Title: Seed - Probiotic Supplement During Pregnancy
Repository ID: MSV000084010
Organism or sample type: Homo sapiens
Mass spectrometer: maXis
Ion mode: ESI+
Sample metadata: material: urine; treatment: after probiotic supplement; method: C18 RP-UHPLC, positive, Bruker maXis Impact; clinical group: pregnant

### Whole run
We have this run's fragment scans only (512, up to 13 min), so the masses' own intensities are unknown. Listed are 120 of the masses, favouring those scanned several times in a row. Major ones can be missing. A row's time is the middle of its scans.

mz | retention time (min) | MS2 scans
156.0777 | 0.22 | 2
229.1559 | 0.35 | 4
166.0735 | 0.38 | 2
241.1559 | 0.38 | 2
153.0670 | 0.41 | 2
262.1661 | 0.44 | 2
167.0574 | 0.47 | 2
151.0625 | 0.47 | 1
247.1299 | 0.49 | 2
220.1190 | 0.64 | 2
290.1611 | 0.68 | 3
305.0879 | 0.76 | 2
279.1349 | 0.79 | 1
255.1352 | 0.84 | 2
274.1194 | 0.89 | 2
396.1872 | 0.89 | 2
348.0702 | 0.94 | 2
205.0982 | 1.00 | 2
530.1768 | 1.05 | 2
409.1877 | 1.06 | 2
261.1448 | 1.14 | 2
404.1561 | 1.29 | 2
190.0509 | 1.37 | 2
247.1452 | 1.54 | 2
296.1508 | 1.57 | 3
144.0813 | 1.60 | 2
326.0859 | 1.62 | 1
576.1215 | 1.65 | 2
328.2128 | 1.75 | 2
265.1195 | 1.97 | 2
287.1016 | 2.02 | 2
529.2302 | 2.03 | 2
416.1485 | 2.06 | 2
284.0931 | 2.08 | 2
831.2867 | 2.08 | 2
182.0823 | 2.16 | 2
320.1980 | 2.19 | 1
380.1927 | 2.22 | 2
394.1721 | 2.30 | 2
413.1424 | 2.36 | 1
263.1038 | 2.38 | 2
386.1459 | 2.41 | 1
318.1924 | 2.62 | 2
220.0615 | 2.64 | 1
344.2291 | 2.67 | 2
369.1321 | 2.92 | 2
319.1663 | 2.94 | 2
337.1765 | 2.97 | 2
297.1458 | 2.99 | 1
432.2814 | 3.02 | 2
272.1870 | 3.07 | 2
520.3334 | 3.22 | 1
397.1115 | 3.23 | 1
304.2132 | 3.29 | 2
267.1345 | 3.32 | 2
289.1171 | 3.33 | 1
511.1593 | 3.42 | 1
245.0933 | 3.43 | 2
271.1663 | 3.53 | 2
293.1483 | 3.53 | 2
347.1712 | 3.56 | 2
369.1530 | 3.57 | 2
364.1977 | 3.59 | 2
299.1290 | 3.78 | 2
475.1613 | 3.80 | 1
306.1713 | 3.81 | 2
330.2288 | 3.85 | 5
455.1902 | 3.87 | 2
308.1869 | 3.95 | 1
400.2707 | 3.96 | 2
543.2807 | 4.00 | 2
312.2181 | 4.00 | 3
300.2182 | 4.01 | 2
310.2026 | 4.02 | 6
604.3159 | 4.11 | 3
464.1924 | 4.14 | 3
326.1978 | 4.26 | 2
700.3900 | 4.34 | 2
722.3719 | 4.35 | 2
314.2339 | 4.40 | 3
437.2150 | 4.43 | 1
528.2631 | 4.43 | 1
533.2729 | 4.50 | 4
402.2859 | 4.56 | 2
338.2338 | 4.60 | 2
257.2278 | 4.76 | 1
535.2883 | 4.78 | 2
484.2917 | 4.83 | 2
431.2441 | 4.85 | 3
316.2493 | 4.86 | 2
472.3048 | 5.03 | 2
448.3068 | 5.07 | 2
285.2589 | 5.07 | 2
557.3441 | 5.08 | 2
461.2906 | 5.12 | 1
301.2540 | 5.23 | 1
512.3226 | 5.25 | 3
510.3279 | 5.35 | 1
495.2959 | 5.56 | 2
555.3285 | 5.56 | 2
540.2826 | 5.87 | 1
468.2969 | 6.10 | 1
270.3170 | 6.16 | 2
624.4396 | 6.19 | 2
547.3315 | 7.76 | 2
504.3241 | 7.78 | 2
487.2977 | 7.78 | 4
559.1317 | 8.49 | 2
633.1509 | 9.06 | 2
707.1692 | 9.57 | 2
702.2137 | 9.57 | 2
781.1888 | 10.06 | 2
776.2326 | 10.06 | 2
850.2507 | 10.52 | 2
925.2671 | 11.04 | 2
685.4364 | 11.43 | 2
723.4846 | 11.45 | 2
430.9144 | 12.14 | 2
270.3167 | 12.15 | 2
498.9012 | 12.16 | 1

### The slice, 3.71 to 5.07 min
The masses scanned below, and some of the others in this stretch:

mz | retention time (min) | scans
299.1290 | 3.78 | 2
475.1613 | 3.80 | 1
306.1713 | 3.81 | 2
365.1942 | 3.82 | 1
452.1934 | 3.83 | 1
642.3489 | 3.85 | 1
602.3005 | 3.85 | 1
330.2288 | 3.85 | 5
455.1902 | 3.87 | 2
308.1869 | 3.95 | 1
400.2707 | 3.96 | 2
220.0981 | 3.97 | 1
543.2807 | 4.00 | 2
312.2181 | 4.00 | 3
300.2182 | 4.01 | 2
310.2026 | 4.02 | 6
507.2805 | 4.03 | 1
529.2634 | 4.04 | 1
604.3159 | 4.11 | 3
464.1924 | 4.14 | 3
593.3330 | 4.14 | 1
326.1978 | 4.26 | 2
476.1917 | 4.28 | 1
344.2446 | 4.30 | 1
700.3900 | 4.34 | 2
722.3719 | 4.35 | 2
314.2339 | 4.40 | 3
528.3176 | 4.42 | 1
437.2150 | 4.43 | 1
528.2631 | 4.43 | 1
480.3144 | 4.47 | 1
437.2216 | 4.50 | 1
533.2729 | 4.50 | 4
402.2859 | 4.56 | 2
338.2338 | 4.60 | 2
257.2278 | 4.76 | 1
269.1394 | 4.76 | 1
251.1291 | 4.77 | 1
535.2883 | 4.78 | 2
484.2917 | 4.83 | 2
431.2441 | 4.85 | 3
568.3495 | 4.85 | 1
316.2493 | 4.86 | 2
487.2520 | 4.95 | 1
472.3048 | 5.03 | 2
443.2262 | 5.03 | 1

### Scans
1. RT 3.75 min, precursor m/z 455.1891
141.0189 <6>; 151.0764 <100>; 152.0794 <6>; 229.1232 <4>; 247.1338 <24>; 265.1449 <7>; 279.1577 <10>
Formula candidates: C17H31N2O12+ 0.18. Precursor loses C6H8O6 to 279.1577.

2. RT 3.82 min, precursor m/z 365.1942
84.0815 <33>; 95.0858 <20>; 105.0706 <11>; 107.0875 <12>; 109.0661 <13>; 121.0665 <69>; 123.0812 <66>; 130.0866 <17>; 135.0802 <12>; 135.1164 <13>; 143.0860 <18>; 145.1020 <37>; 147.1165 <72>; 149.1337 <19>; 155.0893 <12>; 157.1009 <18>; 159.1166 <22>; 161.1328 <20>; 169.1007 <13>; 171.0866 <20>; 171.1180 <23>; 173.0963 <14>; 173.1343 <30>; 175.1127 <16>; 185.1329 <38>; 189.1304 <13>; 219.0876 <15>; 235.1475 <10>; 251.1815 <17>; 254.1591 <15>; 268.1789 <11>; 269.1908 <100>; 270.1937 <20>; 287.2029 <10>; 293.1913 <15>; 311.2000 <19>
Ion C16H33N2O3S2+, likely [M+H]+ of C16H32N2O3S2; structure open. This scan alone may not settle the call. Confidence 0.72.
Annotated peaks: 84.0815 C5H10N+; 95.0858 C7H11+; 105.0706 C8H9+; 107.0875 C8H11+; 109.0661 C7H9O+; 121.0665 C8H9O+; 123.0812 C8H11O+; 130.0866 C6H12NO2+; 135.0802 C9H11O+; 143.0860 C11H11+; 145.1020 C11H13+; 149.1337 C11H17+; 155.0893 C9H15S+; 161.1328 C12H17+; 171.1180 C13H15+; 173.0963 C12H13O+; 173.1343 C13H17+; 175.1127 C12H15O+; 185.1329 C14H17+; 189.1304 C13H17O+; 219.0876 C10H19OS2+ (loss of C6H14N2O2); 235.1475 C10H23N2O2S+ (loss of C6H10OS); 251.1815 C11H27N2O2S+ (loss of C5H6OS); 254.1591 C14H24NOS+; 293.1913 C13H29N2O3S+ (loss of C3H4S)
Possible structures for C16H32N2O3S2 [M+H]+ (probability): CSCCC(CCCCC(=O)NCCCCC(N)C(=O)O)SC (in silico) (13%); not listed (87%)

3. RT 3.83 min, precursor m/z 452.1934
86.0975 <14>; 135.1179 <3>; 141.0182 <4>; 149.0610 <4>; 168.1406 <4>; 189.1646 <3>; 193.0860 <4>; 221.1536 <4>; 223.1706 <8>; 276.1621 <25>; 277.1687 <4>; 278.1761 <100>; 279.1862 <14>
Best ion formula, uncertain: C22H30NO9+. Confidence 0.80.
Annotated peaks: 86.0975 C5H12N+; 141.0182 C6H5O4+; 193.0860 C11H13O3+; 223.1706 C14H23O2+; 276.1621 C16H22NO3+ (loss of C6H8O6); 278.1761 C16H24NO3+ (loss of C6H6O6)

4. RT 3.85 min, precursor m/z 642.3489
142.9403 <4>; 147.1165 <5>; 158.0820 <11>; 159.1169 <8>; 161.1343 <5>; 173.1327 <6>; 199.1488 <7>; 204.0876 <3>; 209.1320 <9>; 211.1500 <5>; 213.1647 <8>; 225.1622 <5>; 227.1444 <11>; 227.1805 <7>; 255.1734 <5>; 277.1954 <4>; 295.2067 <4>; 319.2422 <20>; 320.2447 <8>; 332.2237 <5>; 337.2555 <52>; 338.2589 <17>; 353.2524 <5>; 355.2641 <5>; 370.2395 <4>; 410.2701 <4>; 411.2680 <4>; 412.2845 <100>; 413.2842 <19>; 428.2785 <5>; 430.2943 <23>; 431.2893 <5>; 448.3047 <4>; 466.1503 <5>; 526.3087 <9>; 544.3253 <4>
Tentatively CC(CCC(=O)NCC(=O)O)C1CCC2C3C(O)CC4CC(OC5OC(C(=O)O)C(O)C(O)C5O)CCC4(C)C3CC(O)C12C or a related isomer (C32H51NO12, [M+H]+). Confidence 0.52. Class: Steroids and steroid derivatives.
Annotated peaks: 158.0820 C7H12NO3+; 159.1169 C12H15+; 161.1343 C12H17+; 173.1327 C13H17+; 199.1488 C15H19+; 211.1500 C16H19+; 213.1647 C16H21+; 227.1444 C16H19O+; 227.1805 C17H23+; 295.2067 C21H27O+; 319.2422 C24H31+; 332.2237 C20H30NO3+; 337.2555 C24H33O+; 353.2524 C24H33O2+; 355.2641 C24H35O2+; 413.2842 C30H37O+; 526.3087 C27H44NO9+ (loss of C5H8O3)
Possible structures for C32H51NO12 [M+H]+ (probability): CC(CCC(=O)NCC(=O)O)C1CCC2C3C(O)CC4CC(OC5OC(C(=O)O)C(O)C(O)C5O)CCC4(C)C3CC(O)C12C (18%); CC(CCC(=O)NCC(=O)O)C1CCC2C3CCC4CC(OC5OC(C(=O)O)C(O)C(O)C5O)CC(O)C4(C)C3CC(O)C12C (4%); CC(CCC(=O)NCC(=O)O)C1CCC2C3C(O)CC4CC(O)CCC4(C)C3CC(OC3OC(C(=O)O)C(O)C(O)C3O)C12C (in silico) (3%); not listed (75%)

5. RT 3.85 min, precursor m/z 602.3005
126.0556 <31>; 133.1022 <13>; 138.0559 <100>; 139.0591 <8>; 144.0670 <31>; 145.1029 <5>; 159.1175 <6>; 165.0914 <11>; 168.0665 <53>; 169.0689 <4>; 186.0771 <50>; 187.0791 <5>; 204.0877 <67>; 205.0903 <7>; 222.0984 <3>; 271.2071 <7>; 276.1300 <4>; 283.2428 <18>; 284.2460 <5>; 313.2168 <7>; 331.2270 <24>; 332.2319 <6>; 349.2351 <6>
Best ion formula, uncertain: C29H48NO10S+. Confidence 0.61.
Annotated peaks: 126.0556 C6H8NO2+; 133.1022 C10H13+; 138.0559 C7H8NO2+; 144.0670 C6H10NO3+; 145.1029 C11H13+; 159.1175 C12H15+; 165.0914 C10H13O2+; 168.0665 C8H10NO3+; 186.0771 C8H12NO4+; 204.0877 C8H14NO5+; 271.2071 C19H27O+; 283.2428 C21H31+; 313.2168 C21H29O2+; 331.2270 C21H31O3+

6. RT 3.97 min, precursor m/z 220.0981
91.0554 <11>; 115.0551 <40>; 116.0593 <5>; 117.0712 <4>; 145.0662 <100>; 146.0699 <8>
Composition C12H14NO3+; not identified further. Confidence 1.00.
Annotated peaks: 91.0554 C7H7+ (loss of C5H7NO3); 115.0551 C9H7+ (loss of C3H7NO3); 117.0712 C9H9+ (loss of C3H5NO3); 145.0662 C10H9O+ (loss of C2H5NO2)

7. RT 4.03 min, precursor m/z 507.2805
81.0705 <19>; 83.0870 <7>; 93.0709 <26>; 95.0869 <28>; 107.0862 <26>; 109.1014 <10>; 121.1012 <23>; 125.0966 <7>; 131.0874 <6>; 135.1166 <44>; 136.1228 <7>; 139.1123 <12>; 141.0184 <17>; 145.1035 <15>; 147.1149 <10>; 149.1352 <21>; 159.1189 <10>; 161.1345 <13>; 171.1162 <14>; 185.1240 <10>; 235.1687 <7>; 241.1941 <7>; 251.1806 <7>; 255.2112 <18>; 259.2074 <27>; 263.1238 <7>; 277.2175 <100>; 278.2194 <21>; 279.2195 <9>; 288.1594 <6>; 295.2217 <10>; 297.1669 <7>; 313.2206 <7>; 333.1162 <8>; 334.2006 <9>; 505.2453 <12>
Ion C24H43O11+, likely [M+H]+ of C24H42O11; structure open. Confidence 0.95.
Annotated peaks: 81.0705 C6H9+; 83.0870 C6H11+; 93.0709 C7H9+; 95.0869 C7H11+; 107.0862 C8H11+; 109.1014 C8H13+; 121.1012 C9H13+; 125.0966 C8H13O+; 131.0874 C10H11+; 135.1166 C10H15+; 139.1123 C9H15O+; 141.0184 C6H5O4+; 145.1035 C11H13+; 159.1189 C12H15+; 161.1345 C12H17+; 251.1806 C19H23+; 255.2112 C19H27+; 259.2074 C18H27O+; 277.2175 C18H29O2+; 313.2206 C21H29O2+

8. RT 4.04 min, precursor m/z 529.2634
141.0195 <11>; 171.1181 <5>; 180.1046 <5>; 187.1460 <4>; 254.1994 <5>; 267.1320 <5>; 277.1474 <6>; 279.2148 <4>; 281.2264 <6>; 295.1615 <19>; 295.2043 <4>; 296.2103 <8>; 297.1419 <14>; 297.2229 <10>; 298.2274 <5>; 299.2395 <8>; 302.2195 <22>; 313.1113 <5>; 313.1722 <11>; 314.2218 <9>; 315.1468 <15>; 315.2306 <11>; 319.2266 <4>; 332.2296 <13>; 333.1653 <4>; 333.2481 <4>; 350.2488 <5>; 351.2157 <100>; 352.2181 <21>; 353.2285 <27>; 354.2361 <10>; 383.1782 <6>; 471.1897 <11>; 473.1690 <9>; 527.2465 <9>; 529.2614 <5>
Elutes with scan 7, and together they fit one molecule, C24H42O11, as [M+H]+ there and [M+Na]+ here. So this ion is probably C24H42NaO11+.
Annotated peaks: 141.0195 C6H5O4+; 171.1181 C13H15+; 277.1474 C16H21O4+; 299.2395 C21H31O+; 315.1468 C15H23O7+; 315.2306 C19H32NaO2+; 351.2157 C18H32NaO5+ (loss of C6H10O6); 471.1897 C20H32NaO11+ (loss of C4H10); 529.2614 precursor

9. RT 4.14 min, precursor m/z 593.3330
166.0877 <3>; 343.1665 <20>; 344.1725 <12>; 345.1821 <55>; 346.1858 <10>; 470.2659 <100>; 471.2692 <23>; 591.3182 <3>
Ion C33H45N4O6+, likely [M+H]+ of C33H44N4O6; structure open. Confidence 0.99. Class: Tetrapyrroles and derivatives.
Annotated peaks: 470.2659 C26H36N3O5+ (loss of C7H9NO)
Possible structures for C33H44N4O6 [M+H]+ (probability): Urobilinogen, CCC1=C(C)C(Cc2[nH]c(Cc3[nH]c(CC4NC(=O)C(C)=C4CC)c(C)c3CCC(=O)O)c(CCC(=O)O)c2C)NC1=O (49%); CCC1=C(C)C(Cc2[nH]c(Cc3[nH]c(CC4NC(=O)C(CC)=C4C)c(C)c3CCC(=O)O)c(CCC(=O)O)c2C)NC1=O (3%); CCC=C(C)C(Cc1[nH]c(C=C2N=C(CC3NC(=O)C(C)=C3CC)C(C)=C2CCC(=O)O)c(CCC(=O)O)c1C)NC=O (3%); not listed (45%)

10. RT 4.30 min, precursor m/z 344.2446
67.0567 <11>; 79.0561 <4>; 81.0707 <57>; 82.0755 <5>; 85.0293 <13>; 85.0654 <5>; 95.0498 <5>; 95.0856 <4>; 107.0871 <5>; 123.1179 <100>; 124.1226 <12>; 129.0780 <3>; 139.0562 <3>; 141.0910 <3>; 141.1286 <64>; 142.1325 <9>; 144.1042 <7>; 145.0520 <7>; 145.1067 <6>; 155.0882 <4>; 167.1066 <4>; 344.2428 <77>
Composition C18H34NO5+; not identified further. Confidence 0.99.
Annotated peaks: 81.0707 C6H9+; 85.0293 C4H5O2+; 85.0654 C5H9O+; 95.0498 C6H7O+; 107.0871 C8H11+; 123.1179 C9H15+; 141.1286 C9H17O+; 144.1042 C7H14NO2+; 344.2428 precursor

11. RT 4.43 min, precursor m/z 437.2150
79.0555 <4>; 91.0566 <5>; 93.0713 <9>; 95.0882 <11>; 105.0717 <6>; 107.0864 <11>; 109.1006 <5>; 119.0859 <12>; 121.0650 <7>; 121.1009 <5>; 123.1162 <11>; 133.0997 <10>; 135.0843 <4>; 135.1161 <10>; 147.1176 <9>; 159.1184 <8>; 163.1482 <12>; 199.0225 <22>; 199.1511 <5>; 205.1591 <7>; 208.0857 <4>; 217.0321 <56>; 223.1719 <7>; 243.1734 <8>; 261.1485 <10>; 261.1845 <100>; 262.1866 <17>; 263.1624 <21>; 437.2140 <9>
Ion C21H34NaO8+, likely [M+Na]+ of C21H34O8; structure open. Confidence 0.95.
Annotated peaks: 79.0555 C6H7+; 93.0713 C7H9+; 105.0717 C8H9+; 107.0864 C8H11+; 119.0859 C9H11+; 121.0650 C8H9O+; 147.1176 C11H15+; 159.1184 C12H15+; 199.0225 C6H8NaO6+; 199.1511 C15H19+; 217.0321 C6H10NaO7+; 223.1719 C14H23O2+; 243.1734 C15H24NaO+ (loss of C6H10O7); 261.1845 C15H26NaO2+ (loss of C6H8O6); 263.1624 C14H24NaO3+ (loss of C7H10O5); 437.2140 precursor

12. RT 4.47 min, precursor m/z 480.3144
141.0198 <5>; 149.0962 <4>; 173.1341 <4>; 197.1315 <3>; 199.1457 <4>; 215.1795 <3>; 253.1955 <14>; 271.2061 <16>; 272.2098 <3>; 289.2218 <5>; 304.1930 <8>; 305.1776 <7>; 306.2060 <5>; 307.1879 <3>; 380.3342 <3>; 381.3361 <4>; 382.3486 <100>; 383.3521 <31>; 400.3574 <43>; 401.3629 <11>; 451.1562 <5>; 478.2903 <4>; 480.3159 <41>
Ion C27H46NO4S+, likely [M+H]+ of C27H45NO4S; structure open. Confidence 0.72.
Annotated peaks: 141.0198 C6H5O4+; 149.0962 C10H13O+; 253.1955 C19H25+; 271.2061 C19H27O+; 289.2218 C16H33O2S+ (loss of C11H13NO2); 304.1930 C18H26NO3+ (loss of C9H20OS); 305.1776 C18H25O4+ (loss of C9H21NS); 382.3486 C27H44N+ (loss of H2O4S); 400.3574 C27H46NO+ (loss of SO3); 480.3159 precursor

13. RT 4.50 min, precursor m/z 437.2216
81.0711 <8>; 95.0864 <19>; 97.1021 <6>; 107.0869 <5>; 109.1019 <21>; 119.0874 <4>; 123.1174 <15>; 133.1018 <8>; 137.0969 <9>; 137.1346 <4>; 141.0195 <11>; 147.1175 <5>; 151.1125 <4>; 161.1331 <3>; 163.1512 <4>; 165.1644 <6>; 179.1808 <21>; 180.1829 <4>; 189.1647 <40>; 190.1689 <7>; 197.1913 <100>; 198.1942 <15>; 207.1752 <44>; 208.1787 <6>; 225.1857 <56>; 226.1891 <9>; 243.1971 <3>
Formula candidates: C23H33O8+ 0.15. Low-mass fragments fit 123.1174 C9H15+, 109.1019 C8H13+, 97.1021 C7H13+, 95.0864 C7H11+, 81.0711 C6H9+.

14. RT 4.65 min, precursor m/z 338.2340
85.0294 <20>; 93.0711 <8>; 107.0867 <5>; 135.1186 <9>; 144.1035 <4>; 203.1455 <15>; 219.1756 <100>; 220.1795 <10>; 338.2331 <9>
Composition C19H32NO4+; not identified further. Confidence 0.97.
Annotated peaks: 85.0294 C4H5O2+; 93.0711 C7H9+; 107.0867 C8H11+; 135.1186 C10H15+; 203.1455 C14H19O+ (loss of C5H13NO3); 219.1756 C15H23O+ (loss of C4H9NO3); 338.2331 precursor

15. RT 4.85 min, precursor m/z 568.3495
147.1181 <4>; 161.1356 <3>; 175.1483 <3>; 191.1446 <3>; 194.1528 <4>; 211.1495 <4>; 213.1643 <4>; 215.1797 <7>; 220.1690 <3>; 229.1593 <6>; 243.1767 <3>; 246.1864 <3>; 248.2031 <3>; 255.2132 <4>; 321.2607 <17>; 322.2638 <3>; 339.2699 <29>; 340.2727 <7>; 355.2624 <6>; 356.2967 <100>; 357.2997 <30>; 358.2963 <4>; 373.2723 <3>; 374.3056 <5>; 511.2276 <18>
Level 3: related to the [M+H]+ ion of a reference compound, CC(CCC(=O)O)C1CCC2C3CCC4CC(OC5OC(C(=O)O)C(O)C(O)C5O)CCC4(C)C3CC(O)C12C, with +HN -O (-0.9840 Da). 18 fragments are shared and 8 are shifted. So [M+H]+ of C30H49NO9. The formula is firmer than the structure.
Annotated peaks: 147.1181 C11H15+; 175.1483 C13H19+; 211.1495 C16H19+; 215.1797 C16H23+; 229.1593 C16H21O+; 246.1864 C16H24NO+; 248.2031 C16H26NO+; 339.2699 C24H35O+; 356.2967 C24H38NO+; 358.2963 C20H40NO4+

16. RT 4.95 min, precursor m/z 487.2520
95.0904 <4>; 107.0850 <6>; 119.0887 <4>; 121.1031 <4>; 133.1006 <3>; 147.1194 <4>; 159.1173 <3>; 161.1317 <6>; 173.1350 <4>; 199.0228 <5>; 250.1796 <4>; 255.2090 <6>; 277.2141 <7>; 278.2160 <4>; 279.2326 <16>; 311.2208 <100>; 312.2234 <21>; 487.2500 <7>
Ion C22H40NaO10+, likely [M+Na]+ of C22H40O10; structure open. This ion alone may not settle the call. Confidence 0.83.
Annotated peaks: 199.0228 C6H8NaO6+; 277.2141 C16H30NaO2+; 311.2208 C16H32NaO4+ (loss of C6H8O6); 487.2500 precursor

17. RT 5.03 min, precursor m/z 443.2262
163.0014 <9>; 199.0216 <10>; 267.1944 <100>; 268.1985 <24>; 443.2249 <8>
Ion C20H36NaO9+, likely [M+Na]+ of C20H36O9; structure open. Confidence 0.90.
Annotated peaks: 199.0216 C6H8NaO6+; 267.1944 C14H28NaO3+ (loss of C6H8O6); 443.2249 precursor

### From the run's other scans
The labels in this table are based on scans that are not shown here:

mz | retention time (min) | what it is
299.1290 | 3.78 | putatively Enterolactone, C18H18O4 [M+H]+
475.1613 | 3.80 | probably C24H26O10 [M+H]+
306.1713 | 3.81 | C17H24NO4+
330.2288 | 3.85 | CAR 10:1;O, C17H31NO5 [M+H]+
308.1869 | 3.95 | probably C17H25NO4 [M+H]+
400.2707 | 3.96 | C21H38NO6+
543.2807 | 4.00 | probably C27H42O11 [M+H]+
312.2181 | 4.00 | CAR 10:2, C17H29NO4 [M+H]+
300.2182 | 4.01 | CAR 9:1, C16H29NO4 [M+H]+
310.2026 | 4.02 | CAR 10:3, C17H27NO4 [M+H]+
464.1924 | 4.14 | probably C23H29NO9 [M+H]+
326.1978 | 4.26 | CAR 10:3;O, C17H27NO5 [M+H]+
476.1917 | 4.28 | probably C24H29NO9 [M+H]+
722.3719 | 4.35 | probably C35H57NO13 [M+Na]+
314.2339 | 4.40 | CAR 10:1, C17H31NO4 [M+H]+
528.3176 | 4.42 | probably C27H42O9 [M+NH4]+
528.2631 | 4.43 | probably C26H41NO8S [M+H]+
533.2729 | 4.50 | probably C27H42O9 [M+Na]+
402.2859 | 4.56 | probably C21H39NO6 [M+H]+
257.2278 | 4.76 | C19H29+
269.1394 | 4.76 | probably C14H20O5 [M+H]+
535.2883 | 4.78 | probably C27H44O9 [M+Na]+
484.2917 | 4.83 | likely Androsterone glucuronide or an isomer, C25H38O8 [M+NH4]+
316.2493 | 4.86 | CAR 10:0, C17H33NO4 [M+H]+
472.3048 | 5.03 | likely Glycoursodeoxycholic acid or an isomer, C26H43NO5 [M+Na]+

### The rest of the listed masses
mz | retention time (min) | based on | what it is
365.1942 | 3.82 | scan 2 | probably C16H32N2O3S2 [M+H]+
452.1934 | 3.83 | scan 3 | tentatively C22H30NO9+
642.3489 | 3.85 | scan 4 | tentatively CC(CCC(=O)NCC(=O)O)C1CCC2C3C(O)CC4CC(OC5OC(C(=O)O)C(O)C(O)C5O)CCC4(C)C3CC(O)C12C or an isomer, C32H51NO12 [M+H]+
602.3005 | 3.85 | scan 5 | tentatively C29H48NO10S+
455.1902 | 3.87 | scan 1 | unlabelled
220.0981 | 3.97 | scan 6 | C12H14NO3+
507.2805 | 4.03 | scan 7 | probably C24H42O11 [M+H]+
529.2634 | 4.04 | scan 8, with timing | probably [M+Na]+ of the molecule that gives 507.2805 (C24H42O11)
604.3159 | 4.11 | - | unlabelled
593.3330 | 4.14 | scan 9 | probably C33H44N4O6 [M+H]+
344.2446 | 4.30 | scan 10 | C18H34NO5+
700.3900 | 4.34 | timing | probably [M+H]+ of the molecule that gives 722.3719 (C35H57NO13)
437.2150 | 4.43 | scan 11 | probably C21H34O8 [M+Na]+
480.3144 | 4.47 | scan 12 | probably C27H45NO4S [M+H]+
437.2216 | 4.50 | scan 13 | unlabelled
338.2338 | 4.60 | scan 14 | C19H32NO4+
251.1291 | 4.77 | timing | probably [M+H-H2O]+ of the molecule that gives 269.1394 (C14H20O5)
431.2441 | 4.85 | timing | probably [M+H-2H2O]+ of the molecule that gives 484.2917 (likely Androsterone glucuronide or an isomer)
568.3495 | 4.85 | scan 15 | probably C30H49NO9 [M+H]+
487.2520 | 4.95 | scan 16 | probably C22H40O10 [M+Na]+
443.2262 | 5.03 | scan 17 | probably C20H36O9 [M+Na]+

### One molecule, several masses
- At 4.03 min, 2 masses probably come from one molecule, C24H42O11: 507.2805 [M+H]+ and 529.2634 [M+Na]+.
- At 4.35 min, 2 masses probably come from one molecule, C35H57NO13: 722.3719 [M+Na]+ and 700.3900 [M+H]+.
- At 4.76 min, 2 masses probably come from one molecule, C14H20O5: 269.1394 [M+H]+ and 251.1291 [M+H-H2O]+.
- At 4.83 min, 2 masses probably come from one molecule, likely Androsterone glucuronide or an isomer (C25H38O8): 484.2917 [M+NH4]+ and 431.2441 [M+H-2H2O]+.